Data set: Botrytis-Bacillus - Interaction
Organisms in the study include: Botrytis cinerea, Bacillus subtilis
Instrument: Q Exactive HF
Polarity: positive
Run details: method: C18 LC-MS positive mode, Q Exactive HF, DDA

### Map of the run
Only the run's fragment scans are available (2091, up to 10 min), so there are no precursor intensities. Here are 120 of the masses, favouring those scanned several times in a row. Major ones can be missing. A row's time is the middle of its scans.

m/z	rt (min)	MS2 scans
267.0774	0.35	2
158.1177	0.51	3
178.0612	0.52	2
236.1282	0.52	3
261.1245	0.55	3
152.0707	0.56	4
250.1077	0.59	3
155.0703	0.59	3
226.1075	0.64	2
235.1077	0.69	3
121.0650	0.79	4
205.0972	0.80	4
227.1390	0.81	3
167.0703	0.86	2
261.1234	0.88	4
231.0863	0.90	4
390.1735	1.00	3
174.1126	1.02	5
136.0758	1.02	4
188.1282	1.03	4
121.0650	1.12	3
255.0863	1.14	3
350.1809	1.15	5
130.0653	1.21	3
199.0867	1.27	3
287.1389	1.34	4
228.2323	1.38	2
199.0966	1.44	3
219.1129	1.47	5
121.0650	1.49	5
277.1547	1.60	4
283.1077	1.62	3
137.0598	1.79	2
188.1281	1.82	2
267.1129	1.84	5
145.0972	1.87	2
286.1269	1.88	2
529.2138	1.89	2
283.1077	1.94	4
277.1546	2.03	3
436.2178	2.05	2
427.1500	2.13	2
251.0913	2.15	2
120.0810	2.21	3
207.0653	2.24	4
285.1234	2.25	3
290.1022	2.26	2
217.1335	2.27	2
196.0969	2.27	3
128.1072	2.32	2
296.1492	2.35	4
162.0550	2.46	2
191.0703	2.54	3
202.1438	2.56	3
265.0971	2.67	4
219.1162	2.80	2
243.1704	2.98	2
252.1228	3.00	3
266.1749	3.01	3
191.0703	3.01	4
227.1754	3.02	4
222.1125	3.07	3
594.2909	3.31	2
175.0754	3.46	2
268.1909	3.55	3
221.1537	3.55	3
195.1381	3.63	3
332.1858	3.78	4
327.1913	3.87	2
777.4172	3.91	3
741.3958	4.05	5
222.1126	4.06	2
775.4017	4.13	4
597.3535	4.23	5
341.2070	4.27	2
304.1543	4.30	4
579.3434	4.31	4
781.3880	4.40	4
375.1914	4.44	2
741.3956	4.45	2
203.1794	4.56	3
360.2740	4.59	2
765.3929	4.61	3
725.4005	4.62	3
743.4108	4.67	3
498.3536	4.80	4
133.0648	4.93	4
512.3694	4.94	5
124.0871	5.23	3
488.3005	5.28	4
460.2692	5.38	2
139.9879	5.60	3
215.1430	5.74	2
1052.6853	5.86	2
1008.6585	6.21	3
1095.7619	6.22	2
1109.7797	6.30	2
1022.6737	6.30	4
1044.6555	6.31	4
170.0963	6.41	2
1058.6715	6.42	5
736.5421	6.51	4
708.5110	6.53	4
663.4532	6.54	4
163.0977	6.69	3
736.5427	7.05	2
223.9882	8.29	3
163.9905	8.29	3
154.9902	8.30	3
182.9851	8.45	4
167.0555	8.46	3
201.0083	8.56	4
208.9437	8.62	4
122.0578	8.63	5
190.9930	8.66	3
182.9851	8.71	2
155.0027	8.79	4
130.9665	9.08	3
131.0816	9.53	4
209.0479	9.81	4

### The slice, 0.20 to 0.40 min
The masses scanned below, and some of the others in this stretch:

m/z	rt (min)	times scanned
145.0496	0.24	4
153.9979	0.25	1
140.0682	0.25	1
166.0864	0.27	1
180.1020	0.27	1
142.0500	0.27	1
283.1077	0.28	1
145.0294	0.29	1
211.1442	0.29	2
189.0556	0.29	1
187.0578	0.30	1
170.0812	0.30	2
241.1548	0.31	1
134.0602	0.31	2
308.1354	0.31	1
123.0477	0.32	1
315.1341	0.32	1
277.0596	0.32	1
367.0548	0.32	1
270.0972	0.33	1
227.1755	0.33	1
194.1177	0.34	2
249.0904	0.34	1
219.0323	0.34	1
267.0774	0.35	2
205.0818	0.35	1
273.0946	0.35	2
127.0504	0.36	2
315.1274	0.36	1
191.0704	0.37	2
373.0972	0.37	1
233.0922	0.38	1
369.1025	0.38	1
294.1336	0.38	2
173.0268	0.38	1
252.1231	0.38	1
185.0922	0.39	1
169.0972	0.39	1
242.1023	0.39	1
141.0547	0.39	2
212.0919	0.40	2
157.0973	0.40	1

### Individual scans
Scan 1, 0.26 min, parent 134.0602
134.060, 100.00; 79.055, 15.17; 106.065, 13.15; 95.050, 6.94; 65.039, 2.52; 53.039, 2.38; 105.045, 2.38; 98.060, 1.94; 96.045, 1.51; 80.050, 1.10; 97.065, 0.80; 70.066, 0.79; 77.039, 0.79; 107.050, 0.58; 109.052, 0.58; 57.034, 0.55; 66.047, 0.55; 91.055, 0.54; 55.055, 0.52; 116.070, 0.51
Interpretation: Composition C8H8NO+; not identified further. Possibly formed in the source. Estimated probability 1.00.
Peak assignments:
53.039 C4H5+ (C4H3NO lost)
65.039 C5H5+ (C3H3NO lost)
77.039 C6H5+ (C2H3NO lost)
79.055 C6H7+ (C2HNO lost)
80.050 C5H6N+ (C3H2O lost)
95.050 C6H7O+ (C2HN lost)
96.045 C5H6NO+ (C3H2 lost)
106.065 C7H8N+ (CO lost)
134.060 C8H8NO+ precursor

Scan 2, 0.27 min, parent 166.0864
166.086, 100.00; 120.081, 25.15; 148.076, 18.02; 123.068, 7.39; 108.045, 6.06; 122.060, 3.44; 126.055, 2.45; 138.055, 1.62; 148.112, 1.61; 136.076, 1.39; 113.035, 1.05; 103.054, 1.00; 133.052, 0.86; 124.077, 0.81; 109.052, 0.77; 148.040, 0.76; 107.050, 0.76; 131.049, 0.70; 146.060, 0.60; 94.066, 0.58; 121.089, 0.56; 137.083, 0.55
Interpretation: Composition C9H12NO2+; not identified further. Estimated probability 1.00.
Peak assignments:
108.045 C6H6NO+ (C3H6O lost)
120.081 C8H10N+ (CH2O2 lost)
122.060 C7H8NO+ (C2H4O lost)
123.068 C7H9NO+•
126.055 C6H8NO2+ (C3H4 lost)
136.076 C8H10NO+ (CH2O lost)
138.055 C7H8NO2+ (C2H4 lost)
148.076 C9H10NO+ (H2O lost)
166.086 C9H12NO2+ precursor

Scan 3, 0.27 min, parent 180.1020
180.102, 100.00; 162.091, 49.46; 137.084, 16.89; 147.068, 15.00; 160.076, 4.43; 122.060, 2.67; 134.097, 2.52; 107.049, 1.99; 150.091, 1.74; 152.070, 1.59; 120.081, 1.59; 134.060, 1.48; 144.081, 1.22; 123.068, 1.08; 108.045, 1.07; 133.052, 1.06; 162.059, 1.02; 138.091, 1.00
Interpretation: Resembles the [M+H]+ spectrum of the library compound (CCCNc1ccc(OC)cc1, m/z 166.1226); the precursor differs by +O -H2. So [M+H]+ of C10H13NO2. Treat the relationship as a lead only.
Peak assignments:
120.081 C8H10N+ (C2H4O2 lost)
134.060 C8H8NO+ (C2H6O lost)
137.084 C8H11NO+•
147.068 C9H9NO+•
162.091 C10H12NO+ (H2O lost)
180.102 C10H14NO2+ precursor

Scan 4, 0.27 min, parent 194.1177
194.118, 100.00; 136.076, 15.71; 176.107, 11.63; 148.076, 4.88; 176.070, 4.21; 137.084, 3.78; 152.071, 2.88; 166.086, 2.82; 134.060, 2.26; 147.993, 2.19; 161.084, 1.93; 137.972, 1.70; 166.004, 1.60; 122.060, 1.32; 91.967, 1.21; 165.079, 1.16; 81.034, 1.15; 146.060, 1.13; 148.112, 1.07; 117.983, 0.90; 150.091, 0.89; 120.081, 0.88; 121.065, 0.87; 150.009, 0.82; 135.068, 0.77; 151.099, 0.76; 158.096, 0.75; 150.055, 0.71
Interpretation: C11H16NO2+; most likely C11H15NO2 as [M+H]+. No structure assigned. Estimated probability 0.84.
Peak assignments:
81.034 C5H5O+ (C6H11NO lost)
120.081 C8H10N+ (C3H6O2 lost)
121.065 C8H9O+ (C3H7NO lost)
122.060 C7H8NO+ (C4H8O lost)
134.060 C8H8NO+ (C3H8O lost)
136.076 C8H10NO+ (C3H6O lost)
137.084 C8H11NO+•
146.060 C9H8NO+
148.076 C9H10NO+ (C2H6O lost)
148.112 C10H14N+ (CH2O2 lost)
150.055 C8H8NO2+ (C3H8 lost)
150.091 C9H12NO+ (C2H4O lost)
152.071 C8H10NO2+ (C3H6 lost)
158.096 C11H12N+ (2 H2O lost)
161.084 C10H11NO+•
166.086 C9H12NO2+ (C2H4 lost)
176.107 C11H14NO+ (H2O lost)
194.118 C11H16NO2+ precursor
Chance of each structure for C11H15NO2 [M+H]+:
CC(=O)CC(C)Nc1ccc(O)cc1, p=22%
1-(2-Amino-4-hydroxy-3-propylphenyl)ethan-1-one, CCCc1c(O)ccc(C(C)=O)c1N, p=4%
not listed, p=74%

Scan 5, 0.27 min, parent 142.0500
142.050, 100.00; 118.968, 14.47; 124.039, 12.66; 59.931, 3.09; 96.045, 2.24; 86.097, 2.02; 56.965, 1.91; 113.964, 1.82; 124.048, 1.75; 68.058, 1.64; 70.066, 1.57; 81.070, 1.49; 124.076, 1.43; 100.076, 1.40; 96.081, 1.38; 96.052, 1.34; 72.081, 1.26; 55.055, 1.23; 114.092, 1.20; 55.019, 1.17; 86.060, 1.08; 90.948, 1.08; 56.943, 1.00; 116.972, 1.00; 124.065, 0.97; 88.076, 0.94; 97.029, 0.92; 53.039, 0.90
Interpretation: C6H8NO3+; most likely C6H7NO3 as [M+H]+. No structure assigned.

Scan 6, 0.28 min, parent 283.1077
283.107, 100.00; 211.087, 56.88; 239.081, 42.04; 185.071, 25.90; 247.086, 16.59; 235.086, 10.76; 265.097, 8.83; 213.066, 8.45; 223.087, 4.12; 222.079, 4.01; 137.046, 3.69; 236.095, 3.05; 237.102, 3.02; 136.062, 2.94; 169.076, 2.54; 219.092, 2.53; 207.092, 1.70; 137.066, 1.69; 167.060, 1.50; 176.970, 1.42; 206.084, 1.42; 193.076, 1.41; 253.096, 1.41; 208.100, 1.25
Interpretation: Composition C16H15N2O3+; not identified further. Estimated probability 1.00.
Peak assignments:
169.076 C11H9N2+ (C5H6O3 lost)
185.071 C11H9N2O+ (C5H6O2 lost)
211.087 C13H11N2O+ (C3H4O2 lost)
213.066 C12H9N2O2+ (C4H6O lost)
219.092 C15H11N2+ (CH2O2 + H2O lost)
223.087 C14H11N2O+ (C2H4O2 lost)
235.086 C15H11N2O+ (CH4O2 lost)
237.102 C15H13N2O+ (CH2O2 lost)
239.081 C14H11N2O2+ (C2H4O lost)
247.086 C16H11N2O+ (2 H2O lost)
265.097 C16H13N2O2+ (H2O lost)
283.107 C16H15N2O3+ precursor

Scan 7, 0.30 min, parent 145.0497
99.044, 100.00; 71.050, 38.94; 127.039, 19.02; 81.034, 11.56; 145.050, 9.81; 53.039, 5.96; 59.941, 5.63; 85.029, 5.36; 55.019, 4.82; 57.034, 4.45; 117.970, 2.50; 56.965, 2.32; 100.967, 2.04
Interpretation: Composition C6H9O4+; not identified further. Estimated probability 1.00.
Peak assignments:
53.039 C4H5+ (C2H4O4 lost)
55.019 C3H3O+ (C3H6O3 lost)
57.034 C3H5O+ (C3H4O3 lost)
71.050 C4H7O+ (C2H2O3 lost)
81.034 C5H5O+ (CH2O2 + H2O lost)
85.029 C4H5O2+ (C2H4O2 lost)
99.044 C5H7O2+ (CH2O2 lost)
127.039 C6H7O3+ (H2O lost)
145.050 C6H9O4+ precursor

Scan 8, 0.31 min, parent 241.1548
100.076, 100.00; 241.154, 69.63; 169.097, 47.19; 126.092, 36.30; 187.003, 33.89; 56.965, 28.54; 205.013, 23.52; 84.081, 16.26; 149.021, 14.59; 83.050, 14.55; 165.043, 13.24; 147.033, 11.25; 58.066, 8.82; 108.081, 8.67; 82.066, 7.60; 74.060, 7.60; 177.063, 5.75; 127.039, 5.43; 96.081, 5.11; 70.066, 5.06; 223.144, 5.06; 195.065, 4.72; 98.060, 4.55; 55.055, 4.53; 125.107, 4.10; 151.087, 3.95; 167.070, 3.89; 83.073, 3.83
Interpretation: Composition C12H21N2O3+; not identified further. Estimated probability 0.99.
Peak assignments:
55.055 C4H7+ (C8H14N2O3 lost)
58.066 C3H8N+ (C9H13NO3 lost)
70.066 C4H8N+ (C8H13NO3 lost)
74.060 C3H8NO+ (C9H13NO2 lost)
82.066 C5H8N+ (C7H13NO3 lost)
83.050 C5H7O+ (C7H14N2O2 lost)
84.081 C5H10N+ (C7H11NO3 lost)
96.081 C6H10N+ (C6H11NO3 lost)
98.060 C5H8NO+ (C7H13NO2 lost)
100.076 C5H10NO+ (C7H11NO2 lost)
108.081 C7H10N+ (C5H11NO3 lost)
125.107 C7H13N2+ (C5H8O3 lost)
126.092 C7H12NO+ (C5H9NO2 lost)
127.039 C6H7O3+ (C6H14N2 lost)
169.097 C8H13N2O2+ (C4H8O lost)
223.144 C12H19N2O2+ (H2O lost)
241.154 C12H21N2O3+ precursor

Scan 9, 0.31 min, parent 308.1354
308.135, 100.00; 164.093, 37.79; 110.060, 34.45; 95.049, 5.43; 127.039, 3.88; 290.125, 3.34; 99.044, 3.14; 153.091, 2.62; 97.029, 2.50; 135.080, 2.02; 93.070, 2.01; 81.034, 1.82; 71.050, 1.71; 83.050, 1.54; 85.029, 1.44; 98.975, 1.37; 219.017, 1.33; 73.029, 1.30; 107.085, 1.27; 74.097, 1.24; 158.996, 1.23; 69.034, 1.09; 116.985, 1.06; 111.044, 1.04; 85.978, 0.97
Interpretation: Tentative composition C13H18N5O4+. Estimated probability 0.61.
Peak assignments:
71.050 C4H7O+
81.034 C5H5O+
83.050 C5H7O+
93.070 C7H9+
95.049 C6H7O+
97.029 C5H5O2+
99.044 C5H7O2+
110.060 C6H8NO+ (C7H10N4O3 lost)
127.039 C6H7O3+ (C7H11N5O lost)
153.091 C9H13O2+ (C4H5N5O2 lost)
164.093 C7H10N5+ (C6H8O4 lost)
290.125 C13H16N5O3+ (H2O lost)
308.135 C13H18N5O4+ precursor

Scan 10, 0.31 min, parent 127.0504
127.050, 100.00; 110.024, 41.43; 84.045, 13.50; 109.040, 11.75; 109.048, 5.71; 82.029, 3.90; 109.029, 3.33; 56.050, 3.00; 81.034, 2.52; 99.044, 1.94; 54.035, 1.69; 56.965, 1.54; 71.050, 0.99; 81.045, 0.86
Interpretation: C5H6N2O2, seen as [M+H]+. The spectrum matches Thymine, c1(C)cnc(O)nc1O (MSI level 2). Regioisomers cannot be ruled out by MS2.
Peak assignments:
54.035 C3H4N+ (C2H3NO2 lost)
56.050 C3H6N+ (C2HNO2 lost)
81.045 C4H5N2+ (CH2O2 lost)
82.029 C4H4NO+ (CH3NO lost)
84.045 C4H6NO+ (HNCO lost)
109.040 C5H5N2O+ (H2O lost)
110.024 C5H4NO2+ (NH3 lost)
127.050 C5H7N2O2+ precursor

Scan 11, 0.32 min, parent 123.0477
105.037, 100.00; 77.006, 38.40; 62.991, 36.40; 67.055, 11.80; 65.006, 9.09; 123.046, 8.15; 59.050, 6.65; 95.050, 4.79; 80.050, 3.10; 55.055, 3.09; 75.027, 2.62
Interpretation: C4H11O2S+; most likely C4H10O2S as [M+H]+. No structure assigned. Estimated probability 0.93.
Peak assignments:
59.050 C3H7O+ (CH4OS lost)
62.991 CH3OS+ (C3H8O lost)
65.006 CH5OS+ (C3H6O lost)
77.006 C2H5OS+ (C2H6O lost)
105.037 C4H9OS+ (H2O lost)
123.046 C4H11O2S+ precursor
Chance of each structure for C4H10O2S [M+H]+:
3-methylsulfinylpropan-1-ol, C[S+]([O-])CCCO (in silico), p=9%
Thiodiglycol, OCCSCCO, p=3%
not listed, p=88%

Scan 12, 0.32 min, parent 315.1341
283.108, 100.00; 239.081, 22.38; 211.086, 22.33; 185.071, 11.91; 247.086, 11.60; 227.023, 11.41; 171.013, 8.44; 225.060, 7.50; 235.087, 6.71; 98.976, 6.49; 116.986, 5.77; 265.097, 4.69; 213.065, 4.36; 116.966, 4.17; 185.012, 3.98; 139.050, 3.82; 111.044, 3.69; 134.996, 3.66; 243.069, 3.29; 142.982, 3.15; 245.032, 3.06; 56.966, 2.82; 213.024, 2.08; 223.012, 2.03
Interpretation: C17H19N2O4+; most likely C17H18N2O4 as [M+H]+. No structure assigned. Estimated probability 0.96.
Peak assignments:
185.071 C11H9N2O+ (C6H10O3 lost)
211.086 C13H11N2O+ (C4H8O3 lost)
213.065 C12H9N2O2+ (C5H10O2 lost)
235.087 C15H11N2O+
239.081 C14H11N2O2+ (C3H8O2 lost)
247.086 C16H11N2O+
265.097 C16H13N2O2+
283.108 C16H15N2O3+ (CH4O lost)
Chance of each structure for C17H18N2O4 [M+H]+:
COC(CC(=O)c1nccc2c1[nH]c1ccccc12)C(O)CO (in silico), p=9%
COC(CC(O)CO)C(=O)c1nccc2c1[nH]c1ccccc12 (in silico), p=4%
not listed, p=87%

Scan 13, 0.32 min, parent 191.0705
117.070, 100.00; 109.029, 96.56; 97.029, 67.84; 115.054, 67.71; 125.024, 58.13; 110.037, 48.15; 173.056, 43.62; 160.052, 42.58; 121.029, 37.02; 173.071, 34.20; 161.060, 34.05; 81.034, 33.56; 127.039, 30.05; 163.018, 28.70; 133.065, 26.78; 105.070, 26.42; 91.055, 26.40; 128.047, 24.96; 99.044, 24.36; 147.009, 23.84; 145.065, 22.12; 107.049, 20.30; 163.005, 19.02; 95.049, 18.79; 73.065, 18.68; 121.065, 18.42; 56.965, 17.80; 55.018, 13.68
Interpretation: Composition C11H11O3+; not identified further. Estimated probability 1.00.
Peak assignments:
55.018 C3H3O+ (C8H8O2 lost)
81.034 C5H5O+ (C6H6O2 lost)
91.055 C7H7+ (C4H4O3 lost)
95.049 C6H7O+ (C5H4O2 lost)
97.029 C5H5O2+ (C6H6O lost)
99.044 C5H7O2+ (C6H4O lost)
105.070 C8H9+ (C3H2O3 lost)
107.049 C7H7O+ (C4H4O2 lost)
109.029 C6H5O2+ (C5H6O lost)
110.037 C6H6O2+•
115.054 C9H7+ (C2H4O3 lost)
117.070 C9H9+ (C2H2O3 lost)
121.029 C7H5O2+ (C4H6O lost)
121.065 C8H9O+ (C3H2O2 lost)
125.024 C6H5O3+ (C5H6 lost)
127.039 C6H7O3+ (C5H4 lost)
133.065 C9H9O+ (C2H2O2 lost)
145.065 C10H9O+ (CH2O2 lost)
160.052 C10H8O2+•
161.060 C10H9O2+ (CH2O lost)

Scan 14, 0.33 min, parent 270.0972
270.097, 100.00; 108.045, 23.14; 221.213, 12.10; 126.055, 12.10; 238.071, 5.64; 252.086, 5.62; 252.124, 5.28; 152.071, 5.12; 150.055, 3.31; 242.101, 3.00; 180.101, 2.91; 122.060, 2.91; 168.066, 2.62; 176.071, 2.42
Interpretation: Tentative composition C12H16NO6+. Estimated probability 0.86.
Peak assignments:
108.045 C6H6NO+ (C6H10O5 lost)
122.060 C7H8NO+ (C5H8O5 lost)
126.055 C6H8NO2+ (C6H8O4 lost)
150.055 C8H8NO2+ (C4H8O4 lost)
152.071 C8H10NO2+ (C4H6O4 lost)
168.066 C8H10NO3+ (C4H6O3 lost)
176.071 C10H10NO2+ (C2H6O4 lost)
180.101 C10H14NO2+ (C2H2O4 lost)
238.071 C11H12NO5+ (CH4O lost)
252.086 C12H14NO5+ (H2O lost)
270.097 C12H16NO6+ precursor

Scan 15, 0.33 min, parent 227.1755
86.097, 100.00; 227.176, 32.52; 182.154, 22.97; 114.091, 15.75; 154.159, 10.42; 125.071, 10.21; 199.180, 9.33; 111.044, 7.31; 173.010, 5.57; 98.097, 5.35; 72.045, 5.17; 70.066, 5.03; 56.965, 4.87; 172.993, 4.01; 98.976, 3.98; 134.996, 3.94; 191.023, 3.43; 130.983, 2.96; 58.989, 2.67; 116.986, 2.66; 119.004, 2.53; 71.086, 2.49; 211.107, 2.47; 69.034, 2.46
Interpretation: C12H23N2O2+; most likely C12H22N2O2 as [M+H]+. No structure assigned. Estimated probability 0.95. Class: Carboxylic acids and derivatives.
Peak assignments:
70.066 C4H8N+ (C8H15NO2 lost)
72.045 C3H6NO+ (C9H17NO lost)
86.097 C5H12N+ (C7H11NO2 lost)
98.097 C6H12N+ (C6H11NO2 lost)
111.044 C6H7O2+ (C6H16N2 lost)
114.091 C6H12NO+ (C6H11NO lost)
125.071 C6H9N2O+ (C6H14O lost)
154.159 C10H20N+ (C2H3NO2 lost)
182.154 C11H20NO+ (CH3NO lost)
199.180 C11H23N2O+ (CO lost)
227.176 C12H23N2O2+ precursor
Chance of each structure for C12H22N2O2 [M+H]+:
Cyclo(L-leucyl-leucyl), CC(C)CC1NC(=O)C(CC(C)C)NC1=O, p=51%
Cyclo-(Leu-Ile), CCC(C)C1N=C(O)C(CC(C)C)N=C1O, p=4%
not listed, p=45%

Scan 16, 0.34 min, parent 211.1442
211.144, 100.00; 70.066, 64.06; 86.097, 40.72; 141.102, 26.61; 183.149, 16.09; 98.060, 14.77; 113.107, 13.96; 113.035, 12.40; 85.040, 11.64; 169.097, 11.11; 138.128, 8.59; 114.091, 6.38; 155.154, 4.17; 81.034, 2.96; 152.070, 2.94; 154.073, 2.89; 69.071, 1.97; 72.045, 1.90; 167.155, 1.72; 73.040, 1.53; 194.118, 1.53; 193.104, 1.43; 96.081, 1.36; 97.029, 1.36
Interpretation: C11H19N2O2+; most likely C11H18N2O2 as [M+H]+. No structure assigned. Estimated probability 0.97.
Peak assignments:
70.066 C4H8N+ (C7H11NO2 lost)
81.034 C5H5O+ (C6H14N2O lost)
85.040 C3H5N2O+ (C8H14O lost)
86.097 C5H12N+ (C6H7NO2 lost)
98.060 C5H8NO+ (C6H11NO lost)
113.035 C4H5N2O2+ (C7H14 lost)
113.107 C6H13N2+ (C5H6O2 lost)
114.091 C6H12NO+ (C5H7NO lost)
138.128 C9H16N+ (C2H3NO2 lost)
141.102 C7H13N2O+ (C4H6O lost)
152.070 C8H10NO2+ (C3H9N lost)
155.154 C9H19N2+ (C2O2 lost)
169.097 C8H13N2O2+ (C3H6 lost)
183.149 C10H19N2O+ (CO lost)
211.144 C11H19N2O2+ precursor
Chance of each structure for C11H18N2O2 [M+H]+:
Cyclo(proline-leucine), CC(C)CC1NC(=O)C2CCCN2C1=O, p=22%
not listed, p=78%

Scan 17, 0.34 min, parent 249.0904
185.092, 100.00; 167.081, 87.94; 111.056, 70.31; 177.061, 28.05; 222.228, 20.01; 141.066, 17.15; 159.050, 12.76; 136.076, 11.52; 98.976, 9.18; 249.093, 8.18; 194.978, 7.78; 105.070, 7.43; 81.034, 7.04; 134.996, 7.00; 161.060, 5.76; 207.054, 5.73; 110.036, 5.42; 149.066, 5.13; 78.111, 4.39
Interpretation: Formula candidates: C9H17N2O4S+, score 0.54. If right, neutral C9H16N2O4S, [M+H]+. Under C9H17N2O4S+: fragments: 185.092 C8H13N2O3+, 167.081 C8H11N2O2+, 141.066 C6H9N2O2+, 136.076 C8H10NO+, 111.056 C5H7N2O+, 105.070 C8H9+, 98.976 H3O4S+, 81.034 C5H5O+. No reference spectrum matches.

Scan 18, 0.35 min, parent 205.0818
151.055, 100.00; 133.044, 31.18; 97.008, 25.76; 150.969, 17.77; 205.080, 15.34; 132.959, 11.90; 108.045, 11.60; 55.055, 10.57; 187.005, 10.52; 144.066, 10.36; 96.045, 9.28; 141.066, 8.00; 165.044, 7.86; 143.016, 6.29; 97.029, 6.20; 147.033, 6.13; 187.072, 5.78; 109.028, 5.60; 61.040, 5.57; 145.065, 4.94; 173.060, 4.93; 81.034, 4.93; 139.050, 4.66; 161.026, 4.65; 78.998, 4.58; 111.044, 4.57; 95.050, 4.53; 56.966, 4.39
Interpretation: By mass alone: 144.066 C6H10NO3+, 141.066 C6H9N2O2+, 109.028 C6H5O2+, 97.029 C5H5O2+, 96.045 C5H6NO+. No formula scored well. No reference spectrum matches.

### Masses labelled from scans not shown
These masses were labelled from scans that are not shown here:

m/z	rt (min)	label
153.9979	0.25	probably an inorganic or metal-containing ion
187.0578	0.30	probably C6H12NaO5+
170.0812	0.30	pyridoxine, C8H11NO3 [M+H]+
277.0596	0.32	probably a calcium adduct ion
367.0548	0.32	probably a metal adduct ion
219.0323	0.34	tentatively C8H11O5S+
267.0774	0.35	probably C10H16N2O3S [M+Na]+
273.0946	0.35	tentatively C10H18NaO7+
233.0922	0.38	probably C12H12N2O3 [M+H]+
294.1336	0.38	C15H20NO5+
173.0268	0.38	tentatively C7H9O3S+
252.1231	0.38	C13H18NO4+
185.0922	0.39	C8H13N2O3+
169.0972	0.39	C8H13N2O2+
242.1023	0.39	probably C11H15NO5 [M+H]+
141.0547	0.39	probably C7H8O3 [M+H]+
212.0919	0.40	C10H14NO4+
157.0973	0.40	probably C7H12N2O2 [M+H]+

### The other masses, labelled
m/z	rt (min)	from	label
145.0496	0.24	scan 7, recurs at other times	C6H9O4+ (perhaps background, or a peak's tail)
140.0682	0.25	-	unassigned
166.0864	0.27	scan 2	C9H12NO2+
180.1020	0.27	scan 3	probably C10H13NO2 [M+H]+
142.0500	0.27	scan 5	probably C6H7NO3 [M+H]+
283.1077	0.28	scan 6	C16H15N2O3+
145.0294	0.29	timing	probably [M+Na]+ of the molecule that gives 123.0477 (C4H10O2S)
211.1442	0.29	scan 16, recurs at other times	probably C11H18N2O2 [M+H]+ (perhaps background, or a peak's tail)
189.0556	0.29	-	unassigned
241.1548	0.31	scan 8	C12H21N2O3+
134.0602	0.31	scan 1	C8H8NO+
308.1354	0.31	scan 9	tentatively C13H18N5O4+
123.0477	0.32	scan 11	probably C4H10O2S [M+H]+
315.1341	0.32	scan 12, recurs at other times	probably C17H18N2O4 [M+H]+ (perhaps background, or a peak's tail)
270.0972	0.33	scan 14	tentatively C12H16NO6+
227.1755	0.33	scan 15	probably C12H22N2O2 [M+H]+
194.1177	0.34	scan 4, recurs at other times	probably C11H15NO2 [M+H]+ (perhaps background, or a peak's tail)
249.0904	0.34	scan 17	unassigned
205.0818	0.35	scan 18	unassigned
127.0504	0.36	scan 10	putatively Thymine, C5H6N2O2 [M+H]+
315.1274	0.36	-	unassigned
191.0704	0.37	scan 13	C11H11O3+
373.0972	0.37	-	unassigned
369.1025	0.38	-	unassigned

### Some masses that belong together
- At 0.32 min, 2 masses probably come from one molecule, C4H10O2S: 123.0477 [M+H]+ and 145.0294 [M+Na]+.